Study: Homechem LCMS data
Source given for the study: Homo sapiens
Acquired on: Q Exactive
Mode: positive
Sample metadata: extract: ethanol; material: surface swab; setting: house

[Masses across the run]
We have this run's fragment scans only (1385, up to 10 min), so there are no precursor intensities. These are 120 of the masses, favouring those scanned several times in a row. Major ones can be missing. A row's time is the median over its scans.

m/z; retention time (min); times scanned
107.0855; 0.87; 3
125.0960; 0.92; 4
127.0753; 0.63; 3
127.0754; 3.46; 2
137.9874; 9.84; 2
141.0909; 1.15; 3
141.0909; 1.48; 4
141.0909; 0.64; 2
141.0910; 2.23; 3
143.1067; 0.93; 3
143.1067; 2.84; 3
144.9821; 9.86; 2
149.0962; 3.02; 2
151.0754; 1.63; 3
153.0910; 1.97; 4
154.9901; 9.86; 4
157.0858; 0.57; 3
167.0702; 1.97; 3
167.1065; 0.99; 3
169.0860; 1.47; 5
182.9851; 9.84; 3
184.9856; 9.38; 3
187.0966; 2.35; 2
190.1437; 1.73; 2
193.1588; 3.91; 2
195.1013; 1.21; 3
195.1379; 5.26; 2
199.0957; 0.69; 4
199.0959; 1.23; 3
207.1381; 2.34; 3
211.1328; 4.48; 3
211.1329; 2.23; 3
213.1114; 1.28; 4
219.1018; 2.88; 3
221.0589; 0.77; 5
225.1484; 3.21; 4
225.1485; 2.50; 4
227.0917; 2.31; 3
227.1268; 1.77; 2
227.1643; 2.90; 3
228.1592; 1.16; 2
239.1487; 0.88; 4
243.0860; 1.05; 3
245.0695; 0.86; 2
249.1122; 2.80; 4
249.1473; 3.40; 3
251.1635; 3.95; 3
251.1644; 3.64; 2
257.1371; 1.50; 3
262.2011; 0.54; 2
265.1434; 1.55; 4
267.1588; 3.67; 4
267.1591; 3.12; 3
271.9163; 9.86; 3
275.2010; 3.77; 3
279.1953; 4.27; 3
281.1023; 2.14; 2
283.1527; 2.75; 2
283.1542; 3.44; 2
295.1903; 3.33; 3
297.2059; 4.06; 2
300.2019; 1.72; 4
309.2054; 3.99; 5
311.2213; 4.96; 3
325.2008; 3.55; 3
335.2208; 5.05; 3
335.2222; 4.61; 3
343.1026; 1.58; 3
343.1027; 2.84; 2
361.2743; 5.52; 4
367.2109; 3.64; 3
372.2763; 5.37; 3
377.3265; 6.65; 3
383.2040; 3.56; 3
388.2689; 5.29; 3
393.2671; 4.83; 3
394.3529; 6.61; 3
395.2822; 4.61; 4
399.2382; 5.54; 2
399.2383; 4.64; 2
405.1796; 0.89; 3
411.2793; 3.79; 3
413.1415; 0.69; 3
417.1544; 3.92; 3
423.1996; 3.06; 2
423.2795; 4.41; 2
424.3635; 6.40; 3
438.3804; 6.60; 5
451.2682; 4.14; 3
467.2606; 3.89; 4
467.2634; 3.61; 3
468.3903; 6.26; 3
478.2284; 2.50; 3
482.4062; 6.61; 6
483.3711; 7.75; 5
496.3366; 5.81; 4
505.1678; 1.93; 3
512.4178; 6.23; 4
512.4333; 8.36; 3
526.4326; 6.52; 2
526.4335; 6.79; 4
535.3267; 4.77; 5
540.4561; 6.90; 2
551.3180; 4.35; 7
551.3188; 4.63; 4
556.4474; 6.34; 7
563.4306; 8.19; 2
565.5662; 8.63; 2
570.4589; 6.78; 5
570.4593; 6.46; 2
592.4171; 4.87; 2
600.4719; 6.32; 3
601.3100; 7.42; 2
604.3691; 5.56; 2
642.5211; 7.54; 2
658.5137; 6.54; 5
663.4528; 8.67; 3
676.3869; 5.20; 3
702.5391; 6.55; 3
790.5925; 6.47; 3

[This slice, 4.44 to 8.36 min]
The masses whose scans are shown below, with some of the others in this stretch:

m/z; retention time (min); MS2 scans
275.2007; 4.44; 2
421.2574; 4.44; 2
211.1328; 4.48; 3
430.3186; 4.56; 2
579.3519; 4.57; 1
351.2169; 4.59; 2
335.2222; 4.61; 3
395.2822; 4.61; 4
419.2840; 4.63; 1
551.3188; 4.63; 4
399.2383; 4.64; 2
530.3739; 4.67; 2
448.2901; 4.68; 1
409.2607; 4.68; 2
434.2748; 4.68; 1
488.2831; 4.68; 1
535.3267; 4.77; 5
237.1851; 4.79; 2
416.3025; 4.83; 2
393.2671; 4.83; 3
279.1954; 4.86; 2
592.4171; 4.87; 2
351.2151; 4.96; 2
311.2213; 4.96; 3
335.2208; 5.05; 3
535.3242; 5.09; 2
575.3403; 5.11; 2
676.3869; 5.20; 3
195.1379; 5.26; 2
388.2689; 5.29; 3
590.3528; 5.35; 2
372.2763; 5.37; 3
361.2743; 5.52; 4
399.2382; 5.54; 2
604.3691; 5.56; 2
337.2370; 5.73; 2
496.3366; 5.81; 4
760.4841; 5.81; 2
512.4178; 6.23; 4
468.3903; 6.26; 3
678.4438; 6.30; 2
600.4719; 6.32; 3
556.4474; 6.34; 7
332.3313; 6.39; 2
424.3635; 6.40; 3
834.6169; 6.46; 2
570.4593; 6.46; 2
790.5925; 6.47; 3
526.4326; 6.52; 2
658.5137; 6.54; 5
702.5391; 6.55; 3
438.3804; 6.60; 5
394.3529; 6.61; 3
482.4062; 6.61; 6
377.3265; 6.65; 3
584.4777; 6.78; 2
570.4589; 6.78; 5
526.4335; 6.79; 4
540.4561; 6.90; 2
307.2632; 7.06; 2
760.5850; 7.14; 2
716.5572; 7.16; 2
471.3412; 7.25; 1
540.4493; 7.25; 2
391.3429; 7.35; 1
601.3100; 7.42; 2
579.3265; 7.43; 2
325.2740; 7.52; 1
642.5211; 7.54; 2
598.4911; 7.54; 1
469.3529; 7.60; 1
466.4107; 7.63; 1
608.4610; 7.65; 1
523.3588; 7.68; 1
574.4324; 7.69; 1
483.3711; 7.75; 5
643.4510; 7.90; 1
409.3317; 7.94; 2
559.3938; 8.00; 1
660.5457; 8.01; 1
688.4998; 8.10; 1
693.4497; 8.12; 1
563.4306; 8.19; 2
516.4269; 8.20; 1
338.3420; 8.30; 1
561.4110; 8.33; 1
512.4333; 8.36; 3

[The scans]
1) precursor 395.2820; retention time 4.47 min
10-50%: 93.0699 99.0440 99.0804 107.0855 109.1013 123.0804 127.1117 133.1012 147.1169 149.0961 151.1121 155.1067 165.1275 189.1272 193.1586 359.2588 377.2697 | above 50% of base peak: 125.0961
Small ions: 165.1275 C11H17O+, 155.1067 C9H15O2+, 151.1121 C10H15O+, 149.0961 C10H13O+, 147.1169 C11H15+, 133.1012 C10H13+, 127.1117 C8H15O+, 123.0804 C8H11O+, 109.1013 C8H13+, 107.0855 C8H11+, 99.0804 C6H11O+, 99.0440 C5H7O2+, 93.0699 C7H9+.

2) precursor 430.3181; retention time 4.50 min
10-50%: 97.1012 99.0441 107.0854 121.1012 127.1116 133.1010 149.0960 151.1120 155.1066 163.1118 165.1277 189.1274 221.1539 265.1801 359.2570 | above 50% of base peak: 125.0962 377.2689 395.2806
Ion formula probably C23H44NO6+. A better scan would help confirm this. Confidence 0.57.
Assigned peaks: 97.1012 C7H13+ | 99.0441 C5H7O2+ | 107.0854 C8H11+ | 127.1116 C8H15O+ | 133.1010 C10H13+ | 149.0960 C10H13O+ | 151.1120 C10H15O+ | 155.1066 C9H15O2+ | 163.1118 C11H15O+ | 165.1277 C11H17O+ | 189.1274 C13H17O+ | 221.1539 C14H21O2+ | 359.2570 C23H35O3+ | 377.2689 C23H37O4+ | 395.2806 C23H39O5+

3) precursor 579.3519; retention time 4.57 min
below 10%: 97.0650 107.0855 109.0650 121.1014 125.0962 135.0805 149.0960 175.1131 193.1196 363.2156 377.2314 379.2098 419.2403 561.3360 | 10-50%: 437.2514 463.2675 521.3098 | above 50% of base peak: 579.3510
Ion formula probably C32H51O9+. A better scan would help confirm this. Confidence 0.79.
Assigned peaks: 97.0650 C6H9O+ | 107.0855 C8H11+ | 109.0650 C7H9O+ | 135.0805 C9H11O+ | 149.0960 C10H13O+ | 363.2156 C21H31O5+ | 377.2314 C22H33O5+ | 463.2675 C26H39O7+ | 521.3098 C29H45O8+ | 579.3510 precursor

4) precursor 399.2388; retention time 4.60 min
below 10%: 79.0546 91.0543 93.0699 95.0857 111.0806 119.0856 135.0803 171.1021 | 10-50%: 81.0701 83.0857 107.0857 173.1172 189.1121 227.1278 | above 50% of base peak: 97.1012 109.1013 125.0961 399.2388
Ion C21H35O7+, likely [M+H]+ of C21H34O7; structure open. Confidence 0.73.
Assigned peaks: 79.0546 C6H7+ | 81.0701 C6H9+ | 83.0857 C6H11+ | 91.0543 C7H7+ | 93.0699 C7H9+ | 95.0857 C7H11+ | 97.1012 C7H13+ | 107.0857 C8H11+ | 109.1013 C8H13+ | 111.0806 C7H11O+ | 119.0856 C9H11+ | 135.0803 C9H11O+ | 171.1021 C9H15O3+ | 173.1172 C9H17O3+ | 189.1121 C9H17O4+ | 227.1278 C12H19O4+ | 399.2388 precursor

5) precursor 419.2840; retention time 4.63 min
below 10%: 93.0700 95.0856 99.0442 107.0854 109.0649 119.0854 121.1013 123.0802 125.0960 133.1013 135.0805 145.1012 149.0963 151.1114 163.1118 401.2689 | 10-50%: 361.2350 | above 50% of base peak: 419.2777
Small ions: 163.1118 C11H15O+, 151.1114 C10H15O+, 149.0963 C10H13O+, 145.1012 C11H13+, 135.0805 C9H11O+, 133.1013 C10H13+, 123.0802 C8H11O+, 119.0854 C9H11+, 109.0649 C7H9O+, 107.0854 C8H11+, 99.0442 C5H7O2+, 95.0856 C7H11+, 93.0700 C7H9+.

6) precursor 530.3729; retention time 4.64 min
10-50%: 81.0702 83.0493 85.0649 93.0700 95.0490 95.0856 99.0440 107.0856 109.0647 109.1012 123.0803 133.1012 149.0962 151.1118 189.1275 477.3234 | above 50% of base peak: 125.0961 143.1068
Small ions: 151.1118 C10H15O+, 149.0962 C10H13O+, 143.1068 C8H15O2+, 133.1012 C10H13+, 123.0803 C8H11O+, 109.1012 C8H13+, 109.0647 C7H9O+, 107.0856 C8H11+, 99.0440 C5H7O2+, 95.0856 C7H11+, 95.0490 C6H7O+, 93.0700 C7H9+, 85.0649 C5H9O+, 83.0493 C5H7O+, 81.0702 C6H9+.

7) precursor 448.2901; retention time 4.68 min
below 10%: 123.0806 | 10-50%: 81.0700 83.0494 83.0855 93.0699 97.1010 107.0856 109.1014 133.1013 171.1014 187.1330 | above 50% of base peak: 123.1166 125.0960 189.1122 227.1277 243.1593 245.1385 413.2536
Ion formula probably C22H42NO8+.
Assigned peaks: 81.0700 C6H9+ | 83.0494 C5H7O+ | 83.0855 C6H11+ | 93.0699 C7H9+ | 97.1010 C7H13+ | 107.0856 C8H11+ | 109.1014 C8H13+ | 123.0806 C8H11O+ | 123.1166 C9H15+ | 133.1013 C10H13+ | 171.1014 C9H15O3+ | 187.1330 C10H19O3+ | 189.1122 C9H17O4+ | 227.1277 C12H19O4+ | 243.1593 C13H23O4+ | 245.1385 C12H21O5+ | 413.2536 C22H37O7+

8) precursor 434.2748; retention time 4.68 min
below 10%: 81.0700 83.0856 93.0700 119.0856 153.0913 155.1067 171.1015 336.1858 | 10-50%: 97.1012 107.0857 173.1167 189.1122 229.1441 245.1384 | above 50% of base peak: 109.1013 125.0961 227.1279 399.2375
Ion formula probably C21H40NO8+.
Assigned peaks: 81.0700 C6H9+ | 83.0856 C6H11+ | 93.0700 C7H9+ | 97.1012 C7H13+ | 107.0857 C8H11+ | 109.1013 C8H13+ | 119.0856 C9H11+ | 153.0913 C9H13O2+ | 155.1067 C9H15O2+ | 171.1015 C9H15O3+ | 173.1167 C9H17O3+ | 189.1122 C9H17O4+ | 227.1279 C12H19O4+ | 229.1441 C12H21O4+ | 245.1384 C12H21O5+ | 399.2375 C21H35O7+

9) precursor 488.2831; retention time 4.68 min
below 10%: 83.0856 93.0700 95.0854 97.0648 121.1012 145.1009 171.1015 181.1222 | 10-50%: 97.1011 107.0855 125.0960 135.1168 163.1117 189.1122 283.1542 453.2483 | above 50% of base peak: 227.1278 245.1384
Small ions: 171.1015 C9H15O3+, 163.1117 C11H15O+, 145.1009 C11H13+, 135.1168 C10H15+, 107.0855 C8H11+, 97.1011 C7H13+, 97.0648 C6H9O+, 95.0854 C7H11+, 93.0700 C7H9+, 83.0856 C6H11+.

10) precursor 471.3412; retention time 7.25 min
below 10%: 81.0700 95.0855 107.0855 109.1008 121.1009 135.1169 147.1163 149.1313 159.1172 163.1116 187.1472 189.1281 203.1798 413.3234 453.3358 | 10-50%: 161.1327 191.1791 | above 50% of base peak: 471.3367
Small ions: 163.1116 C11H15O+, 161.1327 C12H17+, 159.1172 C12H15+, 147.1163 C11H15+, 135.1169 C10H15+, 109.1008 C8H13+, 107.0855 C8H11+, 95.0855 C7H11+, 81.0700 C6H9+.

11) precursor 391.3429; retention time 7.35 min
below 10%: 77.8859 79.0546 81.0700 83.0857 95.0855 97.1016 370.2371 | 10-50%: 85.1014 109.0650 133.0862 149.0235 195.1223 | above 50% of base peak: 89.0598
Tentatively 2-[2-[2-(2-tetradecoxyethoxy)ethoxy]ethoxy]ethanol, CCCCCCCCCCCCCCOCCOCCOCCOCCO or a related isomer (C22H46O5, [M+H]+). Confidence 0.68. Class: Organooxygen compounds.
Assigned peaks: 79.0546 C6H7+ | 81.0700 C6H9+ | 83.0857 C6H11+ | 85.1014 C6H13+ | 95.0855 C7H11+ | 97.1016 C7H13+ | 109.0650 C7H9O+ | 195.1223 C8H19O5+

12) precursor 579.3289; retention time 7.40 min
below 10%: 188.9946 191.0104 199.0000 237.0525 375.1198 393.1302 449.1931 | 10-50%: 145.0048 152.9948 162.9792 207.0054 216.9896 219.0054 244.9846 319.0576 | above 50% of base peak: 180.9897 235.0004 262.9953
Ion formula probably C28H52O10P+. Confidence 0.67.
Assigned peaks: 145.0048 C5H6O3P+ | 152.9948 C3H6O5P+ | 162.9792 C4H4O5P+ | 180.9897 C4H6O6P+ | 188.9946 C6H6O5P+ | 191.0104 C6H8O5P+ | 207.0054 C6H8O6P+ | 216.9896 C7H6O6P+ | 219.0054 C7H8O6P+ | 235.0004 C7H8O7P+ | 237.0525 C8H14O6P+ | 244.9846 C8H6O7P+ | 262.9953 C8H8O8P+ | 393.1302 C16H26O9P+ | 449.1931 C20H34O9P+

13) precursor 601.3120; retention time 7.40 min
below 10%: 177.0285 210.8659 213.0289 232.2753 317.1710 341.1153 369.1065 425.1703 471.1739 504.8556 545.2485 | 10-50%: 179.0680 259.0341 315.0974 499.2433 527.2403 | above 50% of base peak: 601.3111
Ion C28H51NaO10P+, likely [M+Na]+ of C28H51O10P; structure open. A better scan would help confirm this. Confidence 0.78.
Assigned peaks: 177.0285 C4H11NaO4P+ | 179.0680 C8H12NaO3+ | 213.0289 C7H11NaO4P+ | 259.0341 C8H13NaO6P+ | 315.0974 C12H21NaO6P+ | 369.1065 C15H23NaO7P+ | 425.1703 C19H31NaO7P+ | 471.1739 C20H33NaO9P+ | 499.2433 C23H41NaO8P+ | 545.2485 C24H43NaO10P+ | 601.3111 precursor

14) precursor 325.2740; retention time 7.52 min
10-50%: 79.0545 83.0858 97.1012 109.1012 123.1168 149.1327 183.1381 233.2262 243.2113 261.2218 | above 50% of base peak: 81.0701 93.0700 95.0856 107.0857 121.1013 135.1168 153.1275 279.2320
Ion C20H37O3+, likely [M+H]+ of C20H36O3; structure open. Confidence 0.99. Class: Fatty Acyls.
Assigned peaks: 79.0545 C6H7+ | 81.0701 C6H9+ | 83.0858 C6H11+ | 93.0700 C7H9+ | 95.0856 C7H11+ | 97.1012 C7H13+ | 107.0857 C8H11+ | 109.1012 C8H13+ | 123.1168 C9H15+ | 135.1168 C10H15+ | 149.1327 C11H17+ | 153.1275 C10H17O+ | 183.1381 C11H19O2+ | 233.2262 C17H29+ | 243.2113 C18H27+ | 261.2218 C18H29O+ | 279.2320 C18H31O2+

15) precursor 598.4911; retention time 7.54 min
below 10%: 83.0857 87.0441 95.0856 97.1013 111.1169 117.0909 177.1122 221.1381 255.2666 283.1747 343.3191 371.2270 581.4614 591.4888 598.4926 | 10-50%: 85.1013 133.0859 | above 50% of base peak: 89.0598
Tentatively CCCCCCCCCCCCCCCOCCOCCOCCOCCOCCOCCOCCOCCO or a related isomer (C31H64O9, [M+NH4]+). Confidence 0.68. Class: Organooxygen compounds.
Assigned peaks: 83.0857 C6H11+ | 85.1013 C6H13+ | 87.0441 C4H7O2+ | 97.1013 C7H13+ | 117.0909 C6H13O2+ | 581.4614 C31H65O9+ | 598.4926 precursor

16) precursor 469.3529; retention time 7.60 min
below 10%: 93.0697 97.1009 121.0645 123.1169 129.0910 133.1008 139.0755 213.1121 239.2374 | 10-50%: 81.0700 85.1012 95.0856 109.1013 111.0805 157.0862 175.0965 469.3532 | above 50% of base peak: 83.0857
Ion formula probably C27H49O6+. Confidence 0.88.
Assigned peaks: 81.0700 C6H9+ | 83.0857 C6H11+ | 85.1012 C6H13+ | 93.0697 C7H9+ | 95.0856 C7H11+ | 109.1013 C8H13+ | 111.0805 C7H11O+ | 123.1169 C9H15+ | 129.0910 C7H13O2+ | 157.0862 C8H13O3+ | 175.0965 C8H15O4+ | 213.1121 C11H17O4+ | 239.2374 C16H31O+ | 469.3532 precursor

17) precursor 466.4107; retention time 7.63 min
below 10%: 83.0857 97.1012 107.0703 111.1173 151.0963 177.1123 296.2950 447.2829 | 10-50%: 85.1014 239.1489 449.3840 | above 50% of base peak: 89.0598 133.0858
Tentatively CCCCCCCCCCCCCCCOCCOCCOCCOCCOCCO or a related isomer (C25H52O6, [M+NH4]+). Confidence 0.53. Class: Organooxygen compounds.
Assigned peaks: 83.0857 C6H11+ | 85.1014 C6H13+ | 97.1012 C7H13+ | 151.0963 C6H15O4+ | 239.1489 C10H23O6+ | 449.3840 C25H53O6+

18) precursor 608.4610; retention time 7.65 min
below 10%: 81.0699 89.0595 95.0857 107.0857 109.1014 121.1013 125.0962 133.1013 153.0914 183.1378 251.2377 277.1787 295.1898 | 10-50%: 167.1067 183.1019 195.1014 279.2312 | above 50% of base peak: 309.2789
Small ions: 153.0914 C9H13O2+, 133.1013 C10H13+, 107.0857 C8H11+, 89.0595 C4H9O2+.

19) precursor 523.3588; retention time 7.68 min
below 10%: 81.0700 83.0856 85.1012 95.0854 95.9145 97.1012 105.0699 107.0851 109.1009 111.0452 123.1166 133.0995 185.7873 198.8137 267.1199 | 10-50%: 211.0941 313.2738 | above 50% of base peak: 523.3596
Ion formula probably C28H52NaO7+.
Assigned peaks: 81.0700 C6H9+ | 83.0856 C6H11+ | 85.1012 C6H13+ | 95.0854 C7H11+ | 97.1012 C7H13+ | 107.0851 C8H11+ | 109.1009 C8H13+ | 211.0941 C9H16NaO4+ | 267.1199 C12H20NaO5+ | 313.2738 C19H37O3+ | 523.3596 precursor

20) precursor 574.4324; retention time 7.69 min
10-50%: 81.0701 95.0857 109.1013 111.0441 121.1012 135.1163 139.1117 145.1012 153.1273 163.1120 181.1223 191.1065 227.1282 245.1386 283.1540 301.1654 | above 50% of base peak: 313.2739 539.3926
Ion formula probably C31H60NO8+.
Assigned peaks: 81.0701 C6H9+ | 95.0857 C7H11+ | 109.1013 C8H13+ | 111.0441 C6H7O2+ | 135.1163 C10H15+ | 139.1117 C9H15O+ | 145.1012 C11H13+ | 153.1273 C10H17O+ | 163.1120 C11H15O+ | 181.1223 C11H17O2+ | 191.1065 C12H15O2+ | 227.1282 C12H19O4+ | 245.1386 C12H21O5+ | 283.1540 C15H23O5+ | 301.1654 C15H25O6+ | 313.2739 C19H37O3+ | 539.3926 C31H55O7+

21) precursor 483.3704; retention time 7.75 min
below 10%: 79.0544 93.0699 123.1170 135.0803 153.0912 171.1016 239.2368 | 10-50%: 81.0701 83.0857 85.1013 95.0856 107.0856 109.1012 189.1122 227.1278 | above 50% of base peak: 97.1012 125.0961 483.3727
Small ions: 171.1016 C9H15O3+, 153.0912 C9H13O2+, 135.0803 C9H11O+, 123.1170 C9H15+, 109.1012 C8H13+, 107.0856 C8H11+, 97.1012 C7H13+, 95.0856 C7H11+, 93.0699 C7H9+, 85.1013 C6H13+, 83.0857 C6H11+, 81.0701 C6H9+, 79.0544 C6H7+.

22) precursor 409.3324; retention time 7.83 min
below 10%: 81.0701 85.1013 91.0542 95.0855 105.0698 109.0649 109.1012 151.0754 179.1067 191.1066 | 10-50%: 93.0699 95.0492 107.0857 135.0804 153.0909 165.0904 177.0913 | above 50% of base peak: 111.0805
Ion C25H45O4+, likely [M+H]+ of C25H44O4; structure open. Confidence 0.72.
Assigned peaks: 81.0701 C6H9+ | 85.1013 C6H13+ | 91.0542 C7H7+ | 93.0699 C7H9+ | 95.0492 C6H7O+ | 95.0855 C7H11+ | 105.0698 C8H9+ | 107.0857 C8H11+ | 109.0649 C7H9O+ | 109.1012 C8H13+ | 111.0805 C7H11O+ | 135.0804 C9H11O+ | 151.0754 C9H11O2+ | 153.0909 C9H13O2+ | 165.0904 C10H13O2+ | 177.0913 C11H13O2+ | 179.1067 C11H15O2+ | 191.1066 C12H15O2+

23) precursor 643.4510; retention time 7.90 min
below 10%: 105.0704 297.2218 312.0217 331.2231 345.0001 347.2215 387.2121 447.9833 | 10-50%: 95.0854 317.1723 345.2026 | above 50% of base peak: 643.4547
Small ions: 105.0704 C8H9+, 95.0854 C7H11+.

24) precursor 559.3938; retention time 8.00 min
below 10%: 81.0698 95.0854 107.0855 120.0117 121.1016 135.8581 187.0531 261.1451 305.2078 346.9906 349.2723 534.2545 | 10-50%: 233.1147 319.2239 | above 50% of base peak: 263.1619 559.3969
Small ions: 107.0855 C8H11+, 95.0854 C7H11+, 81.0698 C6H9+.

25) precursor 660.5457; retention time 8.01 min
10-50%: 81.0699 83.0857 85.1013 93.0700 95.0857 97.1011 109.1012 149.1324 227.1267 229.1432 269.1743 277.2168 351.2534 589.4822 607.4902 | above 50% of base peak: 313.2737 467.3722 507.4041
Small ions: 149.1324 C11H17+, 109.1012 C8H13+, 97.1011 C7H13+, 95.0857 C7H11+, 93.0700 C7H9+, 85.1013 C6H13+, 83.0857 C6H11+, 81.0699 C6H9+.

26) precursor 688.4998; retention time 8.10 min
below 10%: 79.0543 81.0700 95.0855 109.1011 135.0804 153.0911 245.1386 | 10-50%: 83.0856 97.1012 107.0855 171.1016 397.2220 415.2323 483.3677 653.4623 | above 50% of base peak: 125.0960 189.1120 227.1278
Ion formula probably C37H70NO10+.
Assigned peaks: 79.0543 C6H7+ | 81.0700 C6H9+ | 83.0856 C6H11+ | 95.0855 C7H11+ | 97.1012 C7H13+ | 107.0855 C8H11+ | 109.1011 C8H13+ | 135.0804 C9H11O+ | 153.0911 C9H13O2+ | 171.1016 C9H15O3+ | 189.1120 C9H17O4+ | 227.1278 C12H19O4+ | 245.1386 C12H21O5+ | 415.2323 C21H35O8+ | 483.3677 C28H51O6+ | 653.4623 C37H65O9+

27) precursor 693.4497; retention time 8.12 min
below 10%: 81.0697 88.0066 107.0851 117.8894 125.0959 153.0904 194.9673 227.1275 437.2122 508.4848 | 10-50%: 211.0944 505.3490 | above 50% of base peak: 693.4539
Small ions: 107.0851 C8H11+, 81.0697 C6H9+.

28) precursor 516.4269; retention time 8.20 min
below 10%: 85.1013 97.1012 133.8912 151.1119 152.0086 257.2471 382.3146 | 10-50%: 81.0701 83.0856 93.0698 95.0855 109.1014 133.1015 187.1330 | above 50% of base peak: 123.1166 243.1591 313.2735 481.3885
Ion formula probably C29H58NO6+.
Assigned peaks: 81.0701 C6H9+ | 83.0856 C6H11+ | 85.1013 C6H13+ | 93.0698 C7H9+ | 95.0855 C7H11+ | 97.1012 C7H13+ | 109.1014 C8H13+ | 123.1166 C9H15+ | 133.1015 C10H13+ | 151.1119 C10H15O+ | 187.1330 C10H19O3+ | 243.1591 C13H23O4+ | 257.2471 C16H33O2+ | 313.2735 C19H37O3+ | 481.3885 C29H53O5+

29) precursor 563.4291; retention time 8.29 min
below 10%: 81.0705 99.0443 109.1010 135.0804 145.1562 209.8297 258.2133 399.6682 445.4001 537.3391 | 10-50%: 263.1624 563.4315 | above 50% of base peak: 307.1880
Tentative formulas, best first: C32H60NaO6+ 0.13.

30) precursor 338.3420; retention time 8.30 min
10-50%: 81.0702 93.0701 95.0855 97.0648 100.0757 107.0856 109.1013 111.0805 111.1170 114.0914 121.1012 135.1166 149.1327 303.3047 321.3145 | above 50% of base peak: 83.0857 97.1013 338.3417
Ion C22H44NO+, likely [M+H]+ of C22H43NO; structure open. Confidence 0.98. Class: Fatty Acyls.
Assigned peaks: 81.0702 C6H9+ | 83.0857 C6H11+ | 93.0701 C7H9+ | 95.0855 C7H11+ | 97.0648 C6H9O+ | 97.1013 C7H13+ | 100.0757 C5H10NO+ | 107.0856 C8H11+ | 109.1013 C8H13+ | 111.0805 C7H11O+ | 111.1170 C8H15+ | 114.0914 C6H12NO+ | 135.1166 C10H15+ | 149.1327 C11H17+ | 303.3047 C22H39+ | 321.3145 C22H41O+ | 338.3417 precursor

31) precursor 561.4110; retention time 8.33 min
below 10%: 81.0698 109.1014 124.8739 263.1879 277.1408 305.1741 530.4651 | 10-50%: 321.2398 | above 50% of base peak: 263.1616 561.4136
Small ions: 109.1014 C8H13+, 81.0698 C6H9+.

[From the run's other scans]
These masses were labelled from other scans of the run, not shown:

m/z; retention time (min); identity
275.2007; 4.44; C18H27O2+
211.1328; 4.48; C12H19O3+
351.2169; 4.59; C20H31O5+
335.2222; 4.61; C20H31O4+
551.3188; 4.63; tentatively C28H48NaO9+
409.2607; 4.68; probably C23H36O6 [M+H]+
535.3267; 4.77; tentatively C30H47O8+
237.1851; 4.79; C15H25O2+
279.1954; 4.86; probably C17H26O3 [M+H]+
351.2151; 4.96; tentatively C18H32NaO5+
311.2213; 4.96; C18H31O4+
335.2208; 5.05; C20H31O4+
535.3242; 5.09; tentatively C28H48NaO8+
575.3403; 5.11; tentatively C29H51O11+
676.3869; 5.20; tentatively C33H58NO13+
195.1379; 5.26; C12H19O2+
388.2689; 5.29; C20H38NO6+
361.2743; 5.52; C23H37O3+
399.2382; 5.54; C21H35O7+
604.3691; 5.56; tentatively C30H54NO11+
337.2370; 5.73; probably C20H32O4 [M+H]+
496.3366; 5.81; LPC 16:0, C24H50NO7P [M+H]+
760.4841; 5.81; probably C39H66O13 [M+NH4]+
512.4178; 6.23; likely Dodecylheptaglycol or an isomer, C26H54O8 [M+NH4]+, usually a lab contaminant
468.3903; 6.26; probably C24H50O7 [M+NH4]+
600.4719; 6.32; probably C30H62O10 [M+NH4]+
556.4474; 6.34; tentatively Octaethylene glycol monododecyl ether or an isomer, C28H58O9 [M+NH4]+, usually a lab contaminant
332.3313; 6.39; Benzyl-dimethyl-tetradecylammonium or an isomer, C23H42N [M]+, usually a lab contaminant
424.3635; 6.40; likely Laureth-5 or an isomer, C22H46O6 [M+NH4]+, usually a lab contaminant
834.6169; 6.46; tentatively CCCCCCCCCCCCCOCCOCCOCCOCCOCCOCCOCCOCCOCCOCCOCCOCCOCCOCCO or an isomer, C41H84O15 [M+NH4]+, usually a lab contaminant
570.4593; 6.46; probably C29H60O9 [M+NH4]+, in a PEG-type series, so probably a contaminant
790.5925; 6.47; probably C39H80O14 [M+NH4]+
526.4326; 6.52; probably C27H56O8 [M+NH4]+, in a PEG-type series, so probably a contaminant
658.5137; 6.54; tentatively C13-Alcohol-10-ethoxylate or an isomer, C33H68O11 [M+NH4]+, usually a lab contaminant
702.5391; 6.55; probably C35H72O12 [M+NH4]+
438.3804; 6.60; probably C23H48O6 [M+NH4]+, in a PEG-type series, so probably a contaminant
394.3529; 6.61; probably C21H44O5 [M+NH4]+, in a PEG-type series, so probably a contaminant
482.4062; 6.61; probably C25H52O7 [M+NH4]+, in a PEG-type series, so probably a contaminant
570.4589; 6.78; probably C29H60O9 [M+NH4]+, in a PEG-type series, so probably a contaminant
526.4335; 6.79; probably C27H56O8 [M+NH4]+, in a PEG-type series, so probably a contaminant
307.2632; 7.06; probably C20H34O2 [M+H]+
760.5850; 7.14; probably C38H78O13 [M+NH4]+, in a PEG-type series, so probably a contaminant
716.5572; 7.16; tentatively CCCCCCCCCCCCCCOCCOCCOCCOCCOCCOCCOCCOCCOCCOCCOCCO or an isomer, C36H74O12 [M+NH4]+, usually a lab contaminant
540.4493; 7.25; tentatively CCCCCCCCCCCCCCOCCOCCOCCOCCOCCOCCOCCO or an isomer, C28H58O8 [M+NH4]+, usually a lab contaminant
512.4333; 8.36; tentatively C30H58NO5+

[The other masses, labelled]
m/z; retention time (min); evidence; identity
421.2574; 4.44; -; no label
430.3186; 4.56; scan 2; tentatively C23H44NO6+
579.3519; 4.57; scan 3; tentatively C32H51O9+
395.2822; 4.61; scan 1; no label
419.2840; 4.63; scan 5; no label
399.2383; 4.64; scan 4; probably C21H34O7 [M+H]+
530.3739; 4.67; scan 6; no label
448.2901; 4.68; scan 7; tentatively C22H42NO8+
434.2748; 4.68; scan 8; tentatively C21H40NO8+
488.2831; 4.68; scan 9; no label
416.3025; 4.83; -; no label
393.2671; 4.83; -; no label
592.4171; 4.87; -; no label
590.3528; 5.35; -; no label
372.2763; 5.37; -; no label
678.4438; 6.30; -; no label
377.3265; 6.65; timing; probably [M+H]+ of the molecule that gives 394.3529 (C21H44O5), in a PEG-type series, so probably a contaminant
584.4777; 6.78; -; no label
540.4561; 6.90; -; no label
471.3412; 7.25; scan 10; no label
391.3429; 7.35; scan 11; tentatively 2-[2-[2-(2-tetradecoxyethoxy)ethoxy]ethoxy]ethanol or an isomer, C22H46O5 [M+H]+, usually a lab contaminant
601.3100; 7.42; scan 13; probably C28H51O10P [M+Na]+
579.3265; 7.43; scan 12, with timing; probably [M+H]+ of the molecule that gives 601.3100 (C28H51O10P)
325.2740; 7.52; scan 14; probably C20H36O3 [M+H]+
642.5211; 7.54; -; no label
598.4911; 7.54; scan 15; tentatively CCCCCCCCCCCCCCCOCCOCCOCCOCCOCCOCCOCCOCCO or an isomer, C31H64O9 [M+NH4]+, usually a lab contaminant
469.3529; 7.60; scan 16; tentatively C27H49O6+
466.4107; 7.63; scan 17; tentatively CCCCCCCCCCCCCCCOCCOCCOCCOCCOCCO or an isomer, C25H52O6 [M+NH4]+, usually a lab contaminant
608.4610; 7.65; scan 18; no label
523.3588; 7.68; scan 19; tentatively C28H52NaO7+
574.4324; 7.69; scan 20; tentatively C31H60NO8+
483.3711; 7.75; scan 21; no label
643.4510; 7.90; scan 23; no label
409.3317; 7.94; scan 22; probably C25H44O4 [M+H]+
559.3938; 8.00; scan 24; no label
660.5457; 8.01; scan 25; no label
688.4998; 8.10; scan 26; tentatively C37H70NO10+
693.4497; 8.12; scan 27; no label
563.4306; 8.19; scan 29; no label
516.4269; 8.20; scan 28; tentatively C29H58NO6+
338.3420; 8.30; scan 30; probably C22H43NO [M+H]+
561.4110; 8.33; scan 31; no label

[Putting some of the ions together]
- At 6.61 min, 2 masses probably come from one molecule, C21H44O5, in a PEG-type series, so probably a contaminant: 394.3529 [M+NH4]+ and 377.3265 [M+H]+.
- At 7.42 min, 2 masses probably come from one molecule, C28H51O10P: 601.3100 [M+Na]+ and 579.3265 [M+H]+.